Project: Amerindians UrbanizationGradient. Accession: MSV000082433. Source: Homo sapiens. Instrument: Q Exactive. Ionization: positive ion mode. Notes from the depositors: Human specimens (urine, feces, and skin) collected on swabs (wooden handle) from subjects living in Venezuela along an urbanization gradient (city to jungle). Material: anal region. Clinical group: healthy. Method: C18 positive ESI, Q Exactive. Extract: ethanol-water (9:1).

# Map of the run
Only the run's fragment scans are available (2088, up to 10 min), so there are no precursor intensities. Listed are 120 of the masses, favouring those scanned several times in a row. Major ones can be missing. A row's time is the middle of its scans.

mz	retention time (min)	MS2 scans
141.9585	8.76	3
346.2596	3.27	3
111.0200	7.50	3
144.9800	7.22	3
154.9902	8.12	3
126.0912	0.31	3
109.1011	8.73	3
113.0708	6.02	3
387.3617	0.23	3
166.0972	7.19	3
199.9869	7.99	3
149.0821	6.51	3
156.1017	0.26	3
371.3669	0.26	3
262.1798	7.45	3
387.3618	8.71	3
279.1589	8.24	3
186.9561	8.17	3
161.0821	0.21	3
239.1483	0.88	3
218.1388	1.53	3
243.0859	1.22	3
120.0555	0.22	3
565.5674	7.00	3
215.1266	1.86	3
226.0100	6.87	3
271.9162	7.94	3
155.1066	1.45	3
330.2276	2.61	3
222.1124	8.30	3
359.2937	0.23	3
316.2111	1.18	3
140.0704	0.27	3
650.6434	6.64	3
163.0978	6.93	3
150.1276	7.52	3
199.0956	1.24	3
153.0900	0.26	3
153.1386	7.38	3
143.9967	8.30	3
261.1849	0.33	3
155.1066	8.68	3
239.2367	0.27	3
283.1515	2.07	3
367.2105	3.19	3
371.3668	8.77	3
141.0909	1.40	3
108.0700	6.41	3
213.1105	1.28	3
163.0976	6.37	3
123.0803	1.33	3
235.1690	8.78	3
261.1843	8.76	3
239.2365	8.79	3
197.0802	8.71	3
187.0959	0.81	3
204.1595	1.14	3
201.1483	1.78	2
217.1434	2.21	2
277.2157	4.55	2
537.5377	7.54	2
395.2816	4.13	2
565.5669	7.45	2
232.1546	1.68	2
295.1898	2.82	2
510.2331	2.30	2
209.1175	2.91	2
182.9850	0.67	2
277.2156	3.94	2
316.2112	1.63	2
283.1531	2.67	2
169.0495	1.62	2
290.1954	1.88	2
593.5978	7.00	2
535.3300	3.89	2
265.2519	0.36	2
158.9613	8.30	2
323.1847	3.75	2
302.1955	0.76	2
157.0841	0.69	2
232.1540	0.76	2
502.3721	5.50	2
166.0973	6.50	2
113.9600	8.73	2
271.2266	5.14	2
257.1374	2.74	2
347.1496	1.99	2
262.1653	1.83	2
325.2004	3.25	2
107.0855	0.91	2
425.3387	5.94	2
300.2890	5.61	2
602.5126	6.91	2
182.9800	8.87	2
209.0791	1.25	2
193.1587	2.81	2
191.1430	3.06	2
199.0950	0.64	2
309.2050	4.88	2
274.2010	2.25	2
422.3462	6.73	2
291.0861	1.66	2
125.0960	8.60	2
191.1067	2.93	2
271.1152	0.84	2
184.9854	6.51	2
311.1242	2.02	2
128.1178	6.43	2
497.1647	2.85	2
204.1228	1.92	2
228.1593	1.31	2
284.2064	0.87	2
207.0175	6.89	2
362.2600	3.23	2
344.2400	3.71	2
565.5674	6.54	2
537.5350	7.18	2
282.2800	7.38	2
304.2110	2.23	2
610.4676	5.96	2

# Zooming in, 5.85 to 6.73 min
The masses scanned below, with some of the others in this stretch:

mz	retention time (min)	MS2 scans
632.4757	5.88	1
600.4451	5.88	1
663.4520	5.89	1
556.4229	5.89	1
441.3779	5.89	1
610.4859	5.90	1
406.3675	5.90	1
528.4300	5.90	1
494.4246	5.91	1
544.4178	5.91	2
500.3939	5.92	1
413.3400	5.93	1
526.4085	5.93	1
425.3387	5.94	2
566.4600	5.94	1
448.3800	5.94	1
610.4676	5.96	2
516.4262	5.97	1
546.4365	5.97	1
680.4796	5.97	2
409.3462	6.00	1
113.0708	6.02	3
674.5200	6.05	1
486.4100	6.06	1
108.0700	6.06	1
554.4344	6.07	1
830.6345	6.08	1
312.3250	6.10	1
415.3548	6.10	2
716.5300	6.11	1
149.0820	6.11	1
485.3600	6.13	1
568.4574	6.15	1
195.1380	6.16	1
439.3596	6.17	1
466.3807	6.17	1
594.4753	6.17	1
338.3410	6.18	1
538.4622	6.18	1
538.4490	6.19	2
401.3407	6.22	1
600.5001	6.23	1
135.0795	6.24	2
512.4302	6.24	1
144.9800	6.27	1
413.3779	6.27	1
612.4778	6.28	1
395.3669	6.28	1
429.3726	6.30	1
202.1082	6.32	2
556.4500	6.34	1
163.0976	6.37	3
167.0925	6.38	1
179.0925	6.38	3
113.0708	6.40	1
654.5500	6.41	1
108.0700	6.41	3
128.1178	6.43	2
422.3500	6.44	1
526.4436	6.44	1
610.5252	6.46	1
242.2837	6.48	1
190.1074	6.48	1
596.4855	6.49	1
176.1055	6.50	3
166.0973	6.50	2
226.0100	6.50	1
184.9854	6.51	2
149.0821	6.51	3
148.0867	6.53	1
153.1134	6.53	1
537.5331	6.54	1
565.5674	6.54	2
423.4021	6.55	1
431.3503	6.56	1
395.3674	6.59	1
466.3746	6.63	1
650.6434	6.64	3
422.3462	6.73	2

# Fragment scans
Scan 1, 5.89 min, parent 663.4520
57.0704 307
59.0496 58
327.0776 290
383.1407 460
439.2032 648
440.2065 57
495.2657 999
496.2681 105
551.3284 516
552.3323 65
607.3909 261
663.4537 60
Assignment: The ion is C42H64O4P+. Likely class: Organic phosphoric acids and derivatives.
Fragment ions: 663.4537 precursor; 607.3909 C38H56O4P+ (C4H8 lost); 551.3284 C34H48O4P+; 495.2657 C30H40O4P+; 439.2032 C26H32O4P+; 383.1407 C22H24O4P+; 327.0776 C18H16O4P+; 59.0496 C3H7O+; 57.0704 C4H9+

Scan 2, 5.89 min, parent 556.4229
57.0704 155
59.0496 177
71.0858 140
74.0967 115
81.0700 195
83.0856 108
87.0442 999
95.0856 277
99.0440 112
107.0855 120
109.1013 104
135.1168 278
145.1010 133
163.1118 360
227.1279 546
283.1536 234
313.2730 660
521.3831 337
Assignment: Likely formula C31H54O7 ([M+NH4]+, ion C31H58NO7+). Likely class: Glycerolipids.
Fragment ions: 521.3831 C31H53O6+ (H2O + NH3 lost); 313.2730 C19H37O3+; 283.1536 C15H23O5+; 227.1279 C12H19O4+; 163.1118 C11H15O+; 145.1010 C11H13+; 135.1168 C10H15+; 109.1013 C8H13+; 107.0855 C8H11+; 99.0440 C5H7O2+; 95.0856 C7H11+; 87.0442 C4H7O2+; 83.0856 C6H11+; 81.0700 C6H9+; 71.0858 C5H11+; 59.0496 C3H7O+; 57.0704 C4H9+

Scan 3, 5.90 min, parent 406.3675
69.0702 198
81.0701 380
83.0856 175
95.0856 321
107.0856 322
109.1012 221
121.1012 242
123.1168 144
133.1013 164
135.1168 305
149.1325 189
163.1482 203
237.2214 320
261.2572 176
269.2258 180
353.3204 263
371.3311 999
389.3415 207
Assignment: Likely formula C26H44O2 ([M+NH4]+, ion C26H48NO2+).
Fragment ions: 389.3415 C26H45O2+ (NH3 lost); 371.3311 C26H43O+ (H2O + NH3 lost); 353.3204 C26H41+ (2 H2O + NH3 lost); 261.2572 C19H33+; 237.2214 C16H29O+; 163.1482 C12H19+; 149.1325 C11H17+; 135.1168 C10H15+; 123.1168 C9H15+; 109.1012 C8H13+; 107.0856 C8H11+; 95.0856 C7H11+; 83.0856 C6H11+; 81.0701 C6H9+; 69.0702 C5H9+

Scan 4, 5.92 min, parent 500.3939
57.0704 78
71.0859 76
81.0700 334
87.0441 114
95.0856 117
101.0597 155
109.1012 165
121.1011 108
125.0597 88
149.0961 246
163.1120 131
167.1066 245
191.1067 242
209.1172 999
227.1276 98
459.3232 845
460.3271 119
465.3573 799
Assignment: Likely formula C28H50O6 ([M+NH4]+, ion C28H54NO6+).
Fragment ions: 465.3573 C28H49O5+ (H2O + NH3 lost); 227.1276 C12H19O4+; 209.1172 C12H17O3+; 191.1067 C12H15O2+; 167.1066 C10H15O2+; 163.1120 C11H15O+; 149.0961 C10H13O+; 125.0597 C7H9O2+; 109.1012 C8H13+; 101.0597 C5H9O2+; 95.0856 C7H11+; 87.0441 C4H7O2+; 81.0700 C6H9+; 71.0859 C5H11+; 57.0704 C4H9+

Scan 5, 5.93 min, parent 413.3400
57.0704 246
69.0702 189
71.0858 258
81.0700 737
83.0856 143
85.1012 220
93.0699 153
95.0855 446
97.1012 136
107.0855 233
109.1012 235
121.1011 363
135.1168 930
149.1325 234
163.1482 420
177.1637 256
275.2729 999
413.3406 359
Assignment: The ion is C28H45O2+.
Fragment ions: 413.3406 precursor; 275.2729 C20H35+; 177.1637 C13H21+; 163.1482 C12H19+; 149.1325 C11H17+; 135.1168 C10H15+; 109.1012 C8H13+; 107.0855 C8H11+; 97.1012 C7H13+; 95.0855 C7H11+; 93.0699 C7H9+; 85.1012 C6H13+; 83.0856 C6H11+; 81.0700 C6H9+; 71.0858 C5H11+; 69.0702 C5H9+; 57.0704 C4H9+

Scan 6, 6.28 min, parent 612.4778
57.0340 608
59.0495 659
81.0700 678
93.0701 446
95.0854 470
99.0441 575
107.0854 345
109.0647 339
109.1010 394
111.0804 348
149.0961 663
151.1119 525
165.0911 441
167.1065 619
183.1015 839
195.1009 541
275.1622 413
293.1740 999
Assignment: Ion formula probably C35H66NO7+.
Fragment ions: 293.1740 C17H25O4+; 195.1009 C11H15O3+; 183.1015 C10H15O3+; 167.1065 C10H15O2+; 165.0911 C10H13O2+; 151.1119 C10H15O+; 149.0961 C10H13O+; 111.0804 C7H11O+; 109.1010 C8H13+; 109.0647 C7H9O+; 107.0854 C8H11+; 99.0441 C5H7O2+; 95.0854 C7H11+; 93.0701 C7H9+; 81.0700 C6H9+; 59.0495 C3H7O+; 57.0340 C3H5O+

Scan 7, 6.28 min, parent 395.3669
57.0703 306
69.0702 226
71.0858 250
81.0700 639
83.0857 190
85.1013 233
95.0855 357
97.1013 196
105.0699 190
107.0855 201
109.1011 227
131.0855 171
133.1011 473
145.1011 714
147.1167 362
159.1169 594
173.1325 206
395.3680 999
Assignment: Likely formula C29H50O2 ([M+H-2H2O]+, ion C29H47+). Likely class: Steroids and steroid derivatives.
Fragment ions: 395.3680 precursor; 173.1325 C13H17+; 159.1169 C12H15+; 147.1167 C11H15+; 145.1011 C11H13+; 131.0855 C10H11+; 109.1011 C8H13+; 107.0855 C8H11+; 105.0699 C8H9+; 97.1013 C7H13+; 95.0855 C7H11+; 85.1013 C6H13+; 83.0857 C6H11+; 81.0700 C6H9+; 71.0858 C5H11+; 69.0702 C5H9+; 57.0703 C4H9+

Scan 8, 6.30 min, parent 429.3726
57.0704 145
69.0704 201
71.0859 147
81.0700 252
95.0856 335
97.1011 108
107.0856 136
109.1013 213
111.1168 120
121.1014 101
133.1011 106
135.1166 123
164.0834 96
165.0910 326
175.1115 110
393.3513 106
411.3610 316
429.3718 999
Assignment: [M+H]+ of C29H48O2; a weak lead is CCC(CCC(C)C1CCC2C3C(=O)C=C4CC(O)CCC4(C)C3CCC12C)C(C)C or something close to it. Likely class: Steroids and steroid derivatives.
Fragment ions: 429.3718 precursor; 411.3610 C29H47O+ (H2O lost); 393.3513 C29H45+ (2 H2O lost); 175.1115 C12H15O+; 165.0910 C10H13O2+; 164.0834 C10H12O2+•; 135.1166 C10H15+; 111.1168 C8H15+; 109.1013 C8H13+; 107.0856 C8H11+; 97.1011 C7H13+; 95.0856 C7H11+; 81.0700 C6H9+; 71.0859 C5H11+; 69.0704 C5H9+; 57.0704 C4H9+
Chance of each structure for C29H48O2 [M+H]+: CCC(CCC(C)C1CCC2C3C(=O)C=C4CC(O)CCC4(C)C3CCC12C)C(C)C (0.36); Stigmastane-3,6-dione, CCC(CCC(C)C1CCC2C3CC(=O)C4CC(=O)CCC4(C)C3CCC12C)C(C)C (0.05); CCC(CCC(C)C1CCC2C3C(C=O)=C4CC(O)CCC4(C)C3CCC12C)C(C)C (0.05); CCC(CCC(C)C1CCC2C3C(=O)C(=O)C4CCCCC4(C)C3CCC12C)C(C)C (0.04); CC(C)C(CCO)CCC(C)C1CCC2C3C(=O)C=C4CCCCC4(C)C3CCC12C (0.03); something else (0.47)

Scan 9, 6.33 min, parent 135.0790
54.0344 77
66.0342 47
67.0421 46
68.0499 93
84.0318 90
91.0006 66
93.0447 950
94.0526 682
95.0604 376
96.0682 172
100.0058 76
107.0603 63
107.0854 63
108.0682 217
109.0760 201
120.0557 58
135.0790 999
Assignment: Losses from the precursor: HCN to 108.0682. Fragments with one fitting formula: 107.0854 C8H11+, 107.0603 C6H7N2+, 95.0604 C5H7N2+, 93.0447 C5H5N2+, 68.0499 C4H6N+.

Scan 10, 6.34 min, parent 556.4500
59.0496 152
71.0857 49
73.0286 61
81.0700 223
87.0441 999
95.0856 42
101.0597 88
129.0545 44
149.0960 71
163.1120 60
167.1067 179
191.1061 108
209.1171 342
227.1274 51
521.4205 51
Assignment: Fragments with one fitting formula: 87.0441 C4H7O2+, 81.0700 C6H9+, 73.0286 C3H5O2+, 59.0496 C3H7O+. Candidate ion formulas, none certain: C32H63NO4P+, score 0.08.

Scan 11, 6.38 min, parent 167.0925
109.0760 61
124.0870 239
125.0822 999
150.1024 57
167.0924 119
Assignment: Likely formula C7H10N4O ([M+H]+, ion C7H11N4O+). Likely class: Organonitrogen compounds.
Fragment ions: 167.0924 precursor; 125.0822 C5H9N4+ (C2H2O lost); 124.0870 C6H10N3+ (HNCO lost); 109.0760 C6H9N2+ (CH2N2O lost)
Chance of each structure for C7H10N4O [M+H]+: CC(=O)Nc1nc(C)nc(C)n1 (in silico) (0.06); CC(=O)Nc1nnc(C)c(C)n1 (in silico) (0.05); N-[6-(methylamino)pyrimidin-4-yl]acetamide, CNc1cc(NC(C)=O)ncn1 (0.04); something else (0.85)

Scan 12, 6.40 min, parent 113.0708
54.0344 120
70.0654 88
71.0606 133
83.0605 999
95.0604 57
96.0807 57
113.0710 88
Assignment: Likely formula C5H8N2O ([M+H]+, ion C5H9N2O+).
Fragment ions: 113.0710 precursor; 95.0604 C5H7N2+ (H2O lost); 83.0605 C4H7N2+ (CH2O lost); 71.0606 C3H7N2+ (C2H2O lost); 70.0654 C4H8N+ (HNCO lost); 54.0344 C3H4N+ (C2H5NO lost)

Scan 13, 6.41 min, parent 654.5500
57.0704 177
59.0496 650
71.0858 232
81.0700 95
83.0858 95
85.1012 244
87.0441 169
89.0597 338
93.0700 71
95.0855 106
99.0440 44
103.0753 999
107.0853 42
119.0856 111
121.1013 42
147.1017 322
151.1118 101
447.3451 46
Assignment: [M+NH4]+ of C35H72O9; a weak lead is CCCCCCCCCCCCCCCCCCOCCOCCOCCOCCOCCOCCOCCOCCOC or something close to it.
Fragment ions: 151.1118 C10H15O+; 147.1017 C7H15O3+; 119.0856 C9H11+; 107.0853 C8H11+; 103.0753 C5H11O2+; 99.0440 C5H7O2+; 95.0855 C7H11+; 93.0700 C7H9+; 87.0441 C4H7O2+; 85.1012 C6H13+; 83.0858 C6H11+; 81.0700 C6H9+; 71.0858 C5H11+; 59.0496 C3H7O+; 57.0704 C4H9+
Chance of each structure for C35H72O9 [M+NH4]+: CCCCCCCCCCCCCCCCCCOCCOCCOCCOCCOCCOCCOCCOCCOC (0.38); something else (0.62)

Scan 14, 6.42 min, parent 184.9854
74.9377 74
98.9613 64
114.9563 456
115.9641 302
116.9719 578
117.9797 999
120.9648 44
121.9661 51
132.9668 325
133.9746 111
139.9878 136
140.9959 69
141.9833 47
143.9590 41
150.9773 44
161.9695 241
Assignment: Reads as inorganic or metal-containing ion.

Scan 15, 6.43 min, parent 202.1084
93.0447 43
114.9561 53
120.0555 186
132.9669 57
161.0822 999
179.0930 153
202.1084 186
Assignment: The ion is C10H12N5+.
Fragment ions: 202.1084 precursor; 161.0822 C8H9N4+ (C2H3N lost); 120.0555 C6H6N3+ (C4H6N2 lost); 93.0447 C5H5N2+

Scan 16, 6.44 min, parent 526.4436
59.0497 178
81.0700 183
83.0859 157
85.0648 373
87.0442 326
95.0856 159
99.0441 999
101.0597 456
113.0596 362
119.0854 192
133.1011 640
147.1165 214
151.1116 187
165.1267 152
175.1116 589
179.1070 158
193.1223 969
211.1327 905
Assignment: Fragments with one fitting formula: 147.1165 C11H15+, 119.0854 C9H11+, 95.0856 C7H11+, 87.0442 C4H7O2+, 83.0859 C6H11+, 81.0700 C6H9+, 59.0497 C3H7O+. Candidate ion formulas, none certain: C31H60NO5+, score 0.47.

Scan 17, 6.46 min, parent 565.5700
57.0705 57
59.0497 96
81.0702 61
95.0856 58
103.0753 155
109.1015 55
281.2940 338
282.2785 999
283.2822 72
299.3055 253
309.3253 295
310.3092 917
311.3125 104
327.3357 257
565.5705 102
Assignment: [M+H]+ of C36H72N2O2; probably N-[2-(hexadecanoylamino)ethyl]octadecanamide, CCCCCCCCCCCCCCCCCC(=O)NCCNC(=O)CCCCCCCCCCCCCCC or a near isomer.
Fragment ions: 565.5705 precursor; 327.3357 C20H43N2O+; 310.3092 C20H40NO+; 309.3253 C20H41N2+; 299.3055 C18H39N2O+; 282.2785 C18H36NO+; 281.2940 C18H37N2+; 109.1015 C8H13+; 103.0753 C5H11O2+; 95.0856 C7H11+; 81.0702 C6H9+; 59.0497 C3H7O+; 57.0705 C4H9+

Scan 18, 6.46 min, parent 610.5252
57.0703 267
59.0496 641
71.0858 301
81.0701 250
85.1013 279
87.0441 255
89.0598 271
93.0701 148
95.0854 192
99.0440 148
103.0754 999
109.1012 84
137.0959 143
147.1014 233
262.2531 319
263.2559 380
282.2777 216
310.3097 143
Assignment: Ion formula probably C33H72NO8+. A better scan would help confirm this.
Fragment ions: 310.3097 C20H40NO+; 282.2777 C18H36NO+; 262.2531 C18H32N+; 147.1014 C7H15O3+; 137.0959 C9H13O+; 109.1012 C8H13+; 103.0754 C5H11O2+; 99.0440 C5H7O2+; 95.0854 C7H11+; 93.0701 C7H9+; 87.0441 C4H7O2+; 85.1013 C6H13+; 81.0701 C6H9+; 71.0858 C5H11+; 59.0496 C3H7O+; 57.0703 C4H9+

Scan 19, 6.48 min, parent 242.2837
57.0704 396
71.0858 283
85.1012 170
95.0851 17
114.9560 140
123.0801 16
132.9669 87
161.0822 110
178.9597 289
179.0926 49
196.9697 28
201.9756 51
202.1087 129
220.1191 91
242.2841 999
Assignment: The ion is C16H36N+. Possibly formed in the source.

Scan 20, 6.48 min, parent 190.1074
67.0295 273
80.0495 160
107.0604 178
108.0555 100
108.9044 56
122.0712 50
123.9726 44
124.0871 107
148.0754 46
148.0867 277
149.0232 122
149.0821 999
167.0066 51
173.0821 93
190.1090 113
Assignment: The ion is C9H12N5+.
Fragment ions: 190.1090 precursor; 173.0821 C9H9N4+ (NH3 lost); 149.0821 C7H9N4+ (C2H3N lost); 148.0867 C8H10N3+ (CH2N2 lost); 124.0871 C6H10N3+ (C3H2N2 lost); 122.0712 C6H8N3+ (C3H4N2 lost); 108.0555 C5H6N3+ (C4H6N2 lost); 107.0604 C6H7N2+ (C3H5N3 lost); 80.0495 C5H6N+; 67.0295 C3H3N2+

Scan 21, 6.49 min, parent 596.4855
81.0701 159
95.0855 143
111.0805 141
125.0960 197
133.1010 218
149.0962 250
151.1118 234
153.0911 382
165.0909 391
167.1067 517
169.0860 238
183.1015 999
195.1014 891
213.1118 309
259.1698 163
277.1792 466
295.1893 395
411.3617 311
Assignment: Likely formula C35H62O6 ([M+NH4]+, ion C35H66NO6+).
Fragment ions: 295.1893 C17H27O4+; 277.1792 C17H25O3+; 259.1698 C17H23O2+; 213.1118 C11H17O4+; 195.1014 C11H15O3+; 183.1015 C10H15O3+; 169.0860 C9H13O3+; 167.1067 C10H15O2+; 165.0909 C10H13O2+; 153.0911 C9H13O2+; 151.1118 C10H15O+; 149.0962 C10H13O+; 111.0805 C7H11O+; 95.0855 C7H11+; 81.0701 C6H9+

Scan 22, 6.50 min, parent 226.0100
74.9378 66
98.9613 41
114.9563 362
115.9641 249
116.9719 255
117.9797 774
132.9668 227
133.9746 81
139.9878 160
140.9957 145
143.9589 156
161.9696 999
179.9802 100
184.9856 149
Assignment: Reads as inorganic or metal-containing ion.

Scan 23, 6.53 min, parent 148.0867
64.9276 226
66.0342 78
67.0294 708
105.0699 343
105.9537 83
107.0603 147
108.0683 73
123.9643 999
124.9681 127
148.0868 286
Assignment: Ion formula probably C8H10N3+.

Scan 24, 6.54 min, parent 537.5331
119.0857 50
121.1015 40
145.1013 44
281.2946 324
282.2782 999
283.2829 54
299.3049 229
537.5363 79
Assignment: [M+H]+ of C34H68N2O2; probably N-[2-(hexadecanoylamino)ethyl]hexadecanamide, CCCCCCCCCCCCCCCC(=O)NCCNC(=O)CCCCCCCCCCCCCCC or a near isomer. Likely class: Fatty Acyls.
Fragment ions: 537.5363 precursor; 299.3049 C18H39N2O+; 282.2782 C18H36NO+; 281.2946 C18H37N2+; 145.1013 C11H13+; 119.0857 C9H11+

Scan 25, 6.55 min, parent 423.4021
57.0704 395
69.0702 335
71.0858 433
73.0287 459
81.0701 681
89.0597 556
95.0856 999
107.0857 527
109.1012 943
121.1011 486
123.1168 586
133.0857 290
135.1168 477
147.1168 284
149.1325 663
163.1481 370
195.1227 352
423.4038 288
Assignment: Fragments with one fitting formula: 163.1481 C12H19+, 149.1325 C11H17+, 147.1168 C11H15+, 135.1168 C10H15+, 123.1168 C9H15+, 109.1012 C8H13+, 107.0857 C8H11+, 95.0856 C7H11+, 89.0597 C4H9O2+, 81.0701 C6H9+, 73.0287 C3H5O2+, 71.0858 C5H11+, 69.0702 C5H9+, 57.0704 C4H9+. Possible markers: 89.0597 (polyethylene glycol unit).

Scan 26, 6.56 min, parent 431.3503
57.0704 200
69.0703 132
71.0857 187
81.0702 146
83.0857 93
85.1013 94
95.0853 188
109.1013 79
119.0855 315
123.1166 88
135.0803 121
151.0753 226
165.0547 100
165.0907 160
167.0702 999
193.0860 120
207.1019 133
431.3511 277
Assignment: Likely formula C28H46O3 ([M+H]+, ion C28H47O3+).
Fragment ions: 431.3511 precursor; 207.1019 C12H15O3+; 193.0860 C11H13O3+; 167.0702 C9H11O3+; 165.0907 C10H13O2+; 165.0547 C9H9O3+; 151.0753 C9H11O2+; 135.0803 C9H11O+; 123.1166 C9H15+; 119.0855 C9H11+; 109.1013 C8H13+; 95.0853 C7H11+; 85.1013 C6H13+; 83.0857 C6H11+; 81.0702 C6H9+; 71.0857 C5H11+; 69.0703 C5H9+; 57.0704 C4H9+
Chance of each structure for C28H46O3 [M+H]+: CC(=CCC1=C(O)C(C)=C(C)C(=O)C1=O)CCCC(C)CCCC(C)CCCC(C)C (0.25); CC1=C(C)C2=C(CCC(C)(CCCC(C)CCCC(C)CCCC(C)C)O2)C(=O)C1=O (0.19); 2-hexadecyl-2,7,8-trimethyl-3,4-dihydrochromene-5,6-dione, CCCCCCCCCCCCCCCCC1(C)CCC2=C(O1)C(C)=C(C)C(=O)C2=O (0.03); something else (0.53)

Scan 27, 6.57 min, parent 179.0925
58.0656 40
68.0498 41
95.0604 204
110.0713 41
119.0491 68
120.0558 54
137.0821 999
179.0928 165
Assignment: The ion is C8H11N4O+.
Fragment ions: 179.0928 precursor; 137.0821 C6H9N4+ (C2H2O lost); 120.0558 C6H6N3+ (C2H5NO lost); 110.0713 C5H8N3+ (C3H3NO lost); 95.0604 C5H7N2+ (C3H4N2O lost); 68.0498 C4H6N+; 58.0656 C3H8N+

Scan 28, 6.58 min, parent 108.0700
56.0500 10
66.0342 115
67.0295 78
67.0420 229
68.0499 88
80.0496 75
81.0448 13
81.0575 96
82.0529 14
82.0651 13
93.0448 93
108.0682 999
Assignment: Fragments with one fitting formula: 93.0448 C5H5N2+, 81.0448 C4H5N2+, 80.0496 C5H6N+, 68.0499 C4H6N+, 67.0295 C3H3N2+, 66.0342 C4H4N+.

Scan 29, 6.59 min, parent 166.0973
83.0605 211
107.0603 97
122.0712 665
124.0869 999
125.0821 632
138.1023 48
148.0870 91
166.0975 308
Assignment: Likely formula C8H11N3O ([M+H]+, ion C8H12N3O+).
Fragment ions: 166.0975 precursor; 148.0870 C8H10N3+ (H2O lost); 138.1023 C7H12N3+ (CO lost); 124.0869 C6H10N3+ (C2H2O lost); 122.0712 C6H8N3+ (C2H4O lost); 107.0603 C6H7N2+ (C2H5NO lost); 83.0605 C4H7N2+ (C4H5NO lost)
Chance of each structure for C8H11N3O [M+H]+: N-[(2-methylpyrimidin-4-yl)methyl]acetamide, CC(=O)NCc1ccnc(C)n1 (0.05); CC(=O)Cc1cnc(C)nc1N (in silico) (0.05); Cc1ncc(CCC=O)c(N)n1 (in silico) (0.03); something else (0.87)

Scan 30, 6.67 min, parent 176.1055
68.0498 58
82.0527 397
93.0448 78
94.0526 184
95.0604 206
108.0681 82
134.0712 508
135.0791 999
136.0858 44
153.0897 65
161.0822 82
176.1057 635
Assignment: Ion formula probably C9H15NNaO+. Another ion of the same compound would help confirm this.
Fragment ions: 176.1057 precursor; 135.0791 C7H12NaO+ (C2H3N lost); 68.0498 C4H6N+

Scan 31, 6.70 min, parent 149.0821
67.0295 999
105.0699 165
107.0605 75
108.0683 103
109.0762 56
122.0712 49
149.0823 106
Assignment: The ion is C7H9N4+.
Fragment ions: 149.0823 precursor; 122.0712 C6H8N3+ (HCN lost); 109.0762 C6H9N2+ (CN2 lost); 108.0683 C6H8N2+•; 107.0605 C6H7N2+ (CH2N2 lost); 67.0295 C3H3N2+ (C4H6N2 lost)

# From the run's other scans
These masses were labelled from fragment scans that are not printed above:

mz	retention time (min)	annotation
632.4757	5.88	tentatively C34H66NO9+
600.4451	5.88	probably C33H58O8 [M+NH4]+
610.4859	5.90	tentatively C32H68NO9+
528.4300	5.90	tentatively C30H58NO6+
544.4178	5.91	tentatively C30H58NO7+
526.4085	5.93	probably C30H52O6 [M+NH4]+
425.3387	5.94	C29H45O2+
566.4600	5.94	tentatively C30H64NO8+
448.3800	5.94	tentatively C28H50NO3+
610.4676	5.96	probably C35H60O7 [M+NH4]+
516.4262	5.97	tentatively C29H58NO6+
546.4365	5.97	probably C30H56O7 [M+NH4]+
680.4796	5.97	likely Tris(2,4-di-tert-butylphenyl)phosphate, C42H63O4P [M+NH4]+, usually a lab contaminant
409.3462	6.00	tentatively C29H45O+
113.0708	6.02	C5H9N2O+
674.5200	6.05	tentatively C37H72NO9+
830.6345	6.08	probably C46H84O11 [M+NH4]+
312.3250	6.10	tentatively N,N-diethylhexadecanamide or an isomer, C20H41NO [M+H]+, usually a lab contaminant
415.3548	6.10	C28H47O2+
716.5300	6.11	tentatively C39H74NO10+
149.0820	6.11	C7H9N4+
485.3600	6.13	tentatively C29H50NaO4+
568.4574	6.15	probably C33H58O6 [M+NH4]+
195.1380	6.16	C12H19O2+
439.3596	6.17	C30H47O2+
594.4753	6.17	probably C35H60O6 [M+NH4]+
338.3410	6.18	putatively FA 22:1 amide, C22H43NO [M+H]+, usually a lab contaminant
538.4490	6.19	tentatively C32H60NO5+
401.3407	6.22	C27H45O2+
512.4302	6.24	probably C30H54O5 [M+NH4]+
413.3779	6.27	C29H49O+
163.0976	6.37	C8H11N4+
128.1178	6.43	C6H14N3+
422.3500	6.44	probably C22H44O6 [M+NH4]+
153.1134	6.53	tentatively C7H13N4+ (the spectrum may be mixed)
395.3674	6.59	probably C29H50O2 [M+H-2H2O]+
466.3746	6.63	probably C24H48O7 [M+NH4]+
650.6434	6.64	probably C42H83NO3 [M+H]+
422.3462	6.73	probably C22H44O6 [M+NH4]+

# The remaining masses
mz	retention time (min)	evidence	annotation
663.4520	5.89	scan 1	C42H64O4P+
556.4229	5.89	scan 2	probably C31H54O7 [M+NH4]+
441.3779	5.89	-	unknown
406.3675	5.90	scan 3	probably C26H44O2 [M+NH4]+
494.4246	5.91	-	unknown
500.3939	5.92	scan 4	probably C28H50O6 [M+NH4]+
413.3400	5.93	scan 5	C28H45O2+
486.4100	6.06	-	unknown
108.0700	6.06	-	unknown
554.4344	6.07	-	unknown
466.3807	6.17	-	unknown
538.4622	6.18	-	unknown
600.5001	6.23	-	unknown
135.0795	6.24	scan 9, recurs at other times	unknown (perhaps background, or a peak's tail)
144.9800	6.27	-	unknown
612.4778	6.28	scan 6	tentatively C35H66NO7+
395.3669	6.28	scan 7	probably C29H50O2 [M+H-2H2O]+
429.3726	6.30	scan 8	tentatively CCC(CCC(C)C1CCC2C3C(=O)C=C4CC(O)CCC4(C)C3CCC12C)C(C)C or an isomer, C29H48O2 [M+H]+
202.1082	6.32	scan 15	C10H12N5+
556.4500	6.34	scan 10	unknown
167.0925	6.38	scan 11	probably C7H10N4O [M+H]+
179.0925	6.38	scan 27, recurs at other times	C8H11N4O+ (perhaps background, or a peak's tail)
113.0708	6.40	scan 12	probably C5H8N2O [M+H]+
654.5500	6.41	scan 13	tentatively CCCCCCCCCCCCCCCCCCOCCOCCOCCOCCOCCOCCOCCOCCOC or an isomer, C35H72O9 [M+NH4]+, usually a lab contaminant
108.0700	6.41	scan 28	unknown
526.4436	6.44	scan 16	unknown
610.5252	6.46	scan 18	tentatively C33H72NO8+
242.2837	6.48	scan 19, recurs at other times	probably C16H36N+ (perhaps background, or a peak's tail)
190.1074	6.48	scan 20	C9H12N5+
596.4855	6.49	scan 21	probably C35H62O6 [M+NH4]+
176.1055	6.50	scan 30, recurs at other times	tentatively C9H15NNaO+ (perhaps background, or a peak's tail)
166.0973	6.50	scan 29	probably C8H11N3O [M+H]+
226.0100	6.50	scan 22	probably an inorganic or metal-containing ion
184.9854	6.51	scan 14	probably an inorganic or metal-containing ion
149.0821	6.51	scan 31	C7H9N4+
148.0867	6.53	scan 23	tentatively C8H10N3+
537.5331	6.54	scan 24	likely N-[2-(hexadecanoylamino)ethyl]hexadecanamide or an isomer, C34H68N2O2 [M+H]+, usually a lab contaminant
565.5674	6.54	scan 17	likely N-[2-(hexadecanoylamino)ethyl]octadecanamide or an isomer, C36H72N2O2 [M+H]+, usually a lab contaminant
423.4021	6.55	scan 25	unknown
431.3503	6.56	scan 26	probably C28H46O3 [M+H]+